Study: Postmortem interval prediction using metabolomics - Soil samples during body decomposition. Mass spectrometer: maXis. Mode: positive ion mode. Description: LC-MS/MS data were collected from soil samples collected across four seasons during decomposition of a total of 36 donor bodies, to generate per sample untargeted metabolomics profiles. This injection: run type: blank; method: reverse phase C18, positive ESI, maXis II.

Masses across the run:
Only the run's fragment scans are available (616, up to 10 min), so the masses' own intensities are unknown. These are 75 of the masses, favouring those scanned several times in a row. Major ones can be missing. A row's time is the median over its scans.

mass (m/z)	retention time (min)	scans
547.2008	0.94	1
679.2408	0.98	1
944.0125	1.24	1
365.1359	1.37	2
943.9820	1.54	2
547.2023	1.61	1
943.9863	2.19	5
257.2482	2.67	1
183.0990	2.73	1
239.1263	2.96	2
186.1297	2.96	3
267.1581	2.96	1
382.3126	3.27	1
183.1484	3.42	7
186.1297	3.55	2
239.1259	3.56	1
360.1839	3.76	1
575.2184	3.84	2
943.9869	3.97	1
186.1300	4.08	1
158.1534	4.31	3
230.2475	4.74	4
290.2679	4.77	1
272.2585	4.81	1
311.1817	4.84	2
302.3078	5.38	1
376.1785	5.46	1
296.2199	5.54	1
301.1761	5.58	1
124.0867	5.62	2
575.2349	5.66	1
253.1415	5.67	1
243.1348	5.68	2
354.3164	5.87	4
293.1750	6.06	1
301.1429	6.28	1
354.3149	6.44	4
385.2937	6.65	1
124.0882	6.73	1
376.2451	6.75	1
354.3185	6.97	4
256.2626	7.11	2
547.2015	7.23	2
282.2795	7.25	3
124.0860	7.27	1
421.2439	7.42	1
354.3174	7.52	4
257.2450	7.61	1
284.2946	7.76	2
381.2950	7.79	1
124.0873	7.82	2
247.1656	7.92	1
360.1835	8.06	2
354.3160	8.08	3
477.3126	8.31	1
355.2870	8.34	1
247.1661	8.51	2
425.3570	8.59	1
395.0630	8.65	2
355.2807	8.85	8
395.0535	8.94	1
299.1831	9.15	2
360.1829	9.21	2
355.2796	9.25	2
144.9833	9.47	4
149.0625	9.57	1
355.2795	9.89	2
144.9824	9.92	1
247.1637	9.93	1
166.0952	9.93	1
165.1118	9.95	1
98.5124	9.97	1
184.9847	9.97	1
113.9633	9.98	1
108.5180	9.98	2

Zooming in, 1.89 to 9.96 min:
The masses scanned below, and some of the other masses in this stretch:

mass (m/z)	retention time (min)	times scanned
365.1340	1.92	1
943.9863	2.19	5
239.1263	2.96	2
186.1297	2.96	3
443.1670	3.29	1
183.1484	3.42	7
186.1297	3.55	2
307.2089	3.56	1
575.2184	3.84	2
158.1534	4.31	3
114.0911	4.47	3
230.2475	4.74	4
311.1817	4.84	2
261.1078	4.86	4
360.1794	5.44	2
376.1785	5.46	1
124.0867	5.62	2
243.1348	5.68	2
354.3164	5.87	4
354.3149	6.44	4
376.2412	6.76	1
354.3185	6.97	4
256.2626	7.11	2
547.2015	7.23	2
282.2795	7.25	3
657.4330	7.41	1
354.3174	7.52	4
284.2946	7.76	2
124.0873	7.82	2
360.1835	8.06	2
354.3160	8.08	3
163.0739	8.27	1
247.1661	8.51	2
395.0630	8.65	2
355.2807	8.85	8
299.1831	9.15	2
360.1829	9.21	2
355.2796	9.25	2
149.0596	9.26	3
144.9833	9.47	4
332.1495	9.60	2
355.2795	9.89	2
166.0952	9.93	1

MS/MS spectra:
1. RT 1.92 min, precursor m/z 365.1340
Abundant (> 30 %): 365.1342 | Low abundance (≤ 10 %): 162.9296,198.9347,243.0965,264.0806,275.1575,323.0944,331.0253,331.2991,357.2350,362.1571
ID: Composition C20H22NaO5+; not identified further. This ion alone may not settle the call.

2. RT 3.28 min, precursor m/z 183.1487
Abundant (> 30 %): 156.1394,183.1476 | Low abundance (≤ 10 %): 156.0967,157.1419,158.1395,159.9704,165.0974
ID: C10H19N2O+; most likely C10H18N2O as [M+H]+. No structure assigned. Confidence 0.98.
Peak assignments:
183.1476 = C10H19N2O+ precursor
156.1394 = C9H18NO+ (HCN lost)

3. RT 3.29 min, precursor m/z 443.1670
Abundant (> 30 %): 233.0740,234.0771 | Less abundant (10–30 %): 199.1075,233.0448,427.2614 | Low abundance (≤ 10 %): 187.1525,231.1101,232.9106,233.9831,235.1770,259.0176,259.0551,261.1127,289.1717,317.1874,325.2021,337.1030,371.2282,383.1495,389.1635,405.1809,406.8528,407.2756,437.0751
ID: Composition C22H28NaO8+; not identified further. A better scan would help confirm this. Some main peaks are unassigned, so the spectrum may be mixed.

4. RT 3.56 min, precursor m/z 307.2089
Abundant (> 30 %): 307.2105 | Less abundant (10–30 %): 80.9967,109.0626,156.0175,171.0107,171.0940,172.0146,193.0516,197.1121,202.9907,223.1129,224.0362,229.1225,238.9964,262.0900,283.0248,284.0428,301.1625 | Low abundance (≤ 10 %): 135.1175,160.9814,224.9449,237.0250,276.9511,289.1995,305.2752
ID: Mass differences fit H2O to 289.1995. By mass alone: 135.1175 C10H15+. Formula: undetermined. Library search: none.

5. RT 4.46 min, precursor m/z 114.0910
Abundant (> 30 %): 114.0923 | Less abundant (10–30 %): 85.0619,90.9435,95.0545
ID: Ion formula probably C6H12NO+.

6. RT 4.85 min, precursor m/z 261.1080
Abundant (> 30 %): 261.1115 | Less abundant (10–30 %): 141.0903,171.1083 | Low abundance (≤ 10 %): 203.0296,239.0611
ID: C13H18NaO4+; most likely C13H18O4 as [M+Na]+. No structure assigned. Confidence 0.91. Class: Benzene and substituted derivatives. This ion alone may not settle the call.
Peak assignments:
261.1115 = C13H18NaO4+ precursor
203.0296 = C9H8NaO4+ (C4H10 lost)

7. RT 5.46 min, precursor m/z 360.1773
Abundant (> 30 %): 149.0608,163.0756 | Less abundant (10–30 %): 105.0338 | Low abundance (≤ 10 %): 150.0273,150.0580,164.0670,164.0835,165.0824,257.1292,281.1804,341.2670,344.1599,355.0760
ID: C20H26NO5+; most likely C20H22O5 as [M+NH4]+. No structure assigned. Confidence 0.90.
Peak assignments:
163.0756 = C10H11O2+
149.0608 = C9H9O2+
105.0338 = C7H5O+

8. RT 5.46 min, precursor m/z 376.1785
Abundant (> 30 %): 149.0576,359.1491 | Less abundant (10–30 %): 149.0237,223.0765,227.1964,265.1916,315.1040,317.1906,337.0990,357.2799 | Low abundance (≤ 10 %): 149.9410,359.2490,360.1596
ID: Formula candidates: C20H27ClN3O2+, score 0.15. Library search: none.

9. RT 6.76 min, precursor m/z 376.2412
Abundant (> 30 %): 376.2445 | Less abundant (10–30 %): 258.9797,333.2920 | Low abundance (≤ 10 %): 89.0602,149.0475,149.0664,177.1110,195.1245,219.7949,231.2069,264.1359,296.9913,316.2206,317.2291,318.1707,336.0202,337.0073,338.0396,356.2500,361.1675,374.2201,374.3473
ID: Mass differences fit C2H4O2 to 316.2206. By mass alone: 89.0602 C4H9O2+. Possible markers: 89.0602 (polyethylene glycol unit). Formula: undetermined. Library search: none.

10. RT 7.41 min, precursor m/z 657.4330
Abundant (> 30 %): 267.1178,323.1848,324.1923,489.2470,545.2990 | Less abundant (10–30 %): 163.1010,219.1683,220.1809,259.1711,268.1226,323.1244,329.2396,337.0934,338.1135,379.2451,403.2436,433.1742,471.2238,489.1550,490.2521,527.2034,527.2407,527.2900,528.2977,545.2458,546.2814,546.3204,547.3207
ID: [M+H]+ of C39H60O8; best candidate, uncertain: CC(C)(C)c1cc(CCC(=O)OCC(CO)(CO)COC(=O)CCc2cc(C(C)(C)C)c(O)c(C(C)(C)C)c2)cc(C(C)(C)C)c1O. Confidence 0.53. Class: Benzene and substituted derivatives. A better scan would help confirm this.
Peak assignments:
547.3207 = C31H47O8+
489.2470 = C27H37O8+
403.2436 = C24H35O5+
379.2451 = C22H35O5+
337.0934 = C16H17O8+
323.1848 = C18H27O5+
323.1244 = C20H19O4+
267.1178 = C21H15+
259.1711 = C17H23O2+
Ranked candidates for C39H60O8 [M+H]+:
CC(C)(C)c1cc(CCC(=O)OCC(CO)(CO)COC(=O)CCc2cc(C(C)(C)C)c(O)c(C(C)(C)C)c2)cc(C(C)(C)C)c1O 0.53
CC(C)(C)c1cc(CCC(=O)OCC(C)(COC(=O)CCc2cc(C(C)(C)C)c(O)c(C(C)(C)C)c2)C(O)O)cc(C(C)(C)C)c1O 0.03
other 0.44

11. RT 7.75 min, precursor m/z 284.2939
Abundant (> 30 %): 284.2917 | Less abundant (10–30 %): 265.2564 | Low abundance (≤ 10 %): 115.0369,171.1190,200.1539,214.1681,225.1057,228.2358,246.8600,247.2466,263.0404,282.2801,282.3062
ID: Ion formula probably C18H38NO+.

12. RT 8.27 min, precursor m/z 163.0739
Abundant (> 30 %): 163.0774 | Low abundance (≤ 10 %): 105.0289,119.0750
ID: Ion formula probably C10H11O2+. A better scan would help confirm this.

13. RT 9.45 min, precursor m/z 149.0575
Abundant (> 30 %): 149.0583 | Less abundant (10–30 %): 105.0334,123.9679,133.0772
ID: Composition C9H9O2+; not identified further. Possibly formed in the source.

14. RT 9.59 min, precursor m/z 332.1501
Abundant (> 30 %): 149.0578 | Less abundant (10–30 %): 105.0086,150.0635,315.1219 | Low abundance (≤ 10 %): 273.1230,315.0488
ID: Diethylene glycol dibenzoate, O=C(OCCOCCOC(=O)c1ccccc1)c1ccccc1; C18H18O5, [M+NH4]+. No standard was run. Confidence 0.94.
Peak assignments:
315.1219 = C18H19O5+ (NH3 lost)
149.0578 = C9H9O2+
Ranked candidates for C18H18O5 [M+NH4]+:
Diethylene glycol dibenzoate, O=C(OCCOCCOC(=O)c1ccccc1)c1ccccc1 0.94
other 0.06

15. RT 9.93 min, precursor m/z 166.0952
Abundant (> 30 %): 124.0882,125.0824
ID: C8H12N3O+; most likely C8H11N3O as [M+H]+. No structure assigned.

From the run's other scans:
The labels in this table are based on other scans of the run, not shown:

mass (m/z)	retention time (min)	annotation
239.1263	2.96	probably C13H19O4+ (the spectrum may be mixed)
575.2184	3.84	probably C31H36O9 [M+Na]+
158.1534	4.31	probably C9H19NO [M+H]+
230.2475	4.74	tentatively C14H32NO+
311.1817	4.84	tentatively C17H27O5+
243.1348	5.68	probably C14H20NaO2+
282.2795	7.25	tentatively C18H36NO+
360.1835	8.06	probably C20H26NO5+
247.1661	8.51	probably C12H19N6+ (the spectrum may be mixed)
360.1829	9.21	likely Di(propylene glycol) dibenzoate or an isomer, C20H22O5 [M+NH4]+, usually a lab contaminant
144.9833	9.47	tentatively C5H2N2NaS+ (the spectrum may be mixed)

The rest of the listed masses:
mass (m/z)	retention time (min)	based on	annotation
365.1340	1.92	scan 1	probably C20H22NaO5+
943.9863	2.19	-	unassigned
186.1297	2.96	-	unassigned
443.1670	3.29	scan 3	probably C22H28NaO8+ (the spectrum may be mixed)
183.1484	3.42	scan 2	probably C10H18N2O [M+H]+
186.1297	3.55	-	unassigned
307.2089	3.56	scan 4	unassigned
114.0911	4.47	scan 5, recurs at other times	tentatively C6H12NO+ (perhaps background, or a peak's tail)
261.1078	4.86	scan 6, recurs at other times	probably C13H18O4 [M+Na]+ (perhaps background, or a peak's tail)
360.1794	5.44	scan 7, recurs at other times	probably C20H22O5 [M+NH4]+ (perhaps background, or a peak's tail)
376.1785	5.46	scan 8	unassigned
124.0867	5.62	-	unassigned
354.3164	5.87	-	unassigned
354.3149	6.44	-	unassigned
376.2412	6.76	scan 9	unassigned
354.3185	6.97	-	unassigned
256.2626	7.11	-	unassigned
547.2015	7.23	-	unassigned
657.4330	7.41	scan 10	tentatively CC(C)(C)c1cc(CCC(=O)OCC(CO)(CO)COC(=O)CCc2cc(C(C)(C)C)c(O)c(C(C)(C)C)c2)cc(C(C)(C)C)c1O, C39H60O8 [M+H]+, usually a lab contaminant
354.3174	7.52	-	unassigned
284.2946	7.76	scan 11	tentatively C18H38NO+
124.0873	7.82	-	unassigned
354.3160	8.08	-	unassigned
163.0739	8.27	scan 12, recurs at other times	tentatively C10H11O2+ (perhaps background, or a peak's tail)
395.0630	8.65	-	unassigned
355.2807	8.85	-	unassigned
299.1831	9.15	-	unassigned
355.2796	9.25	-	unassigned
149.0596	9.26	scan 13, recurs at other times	probably C9H9O2+ (perhaps background, or a peak's tail)
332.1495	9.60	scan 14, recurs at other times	Diethylene glycol dibenzoate, C18H18O5 [M+NH4]+, usually a lab contaminant (perhaps background, or a peak's tail)
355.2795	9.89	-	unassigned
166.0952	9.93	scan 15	probably C8H11N3O [M+H]+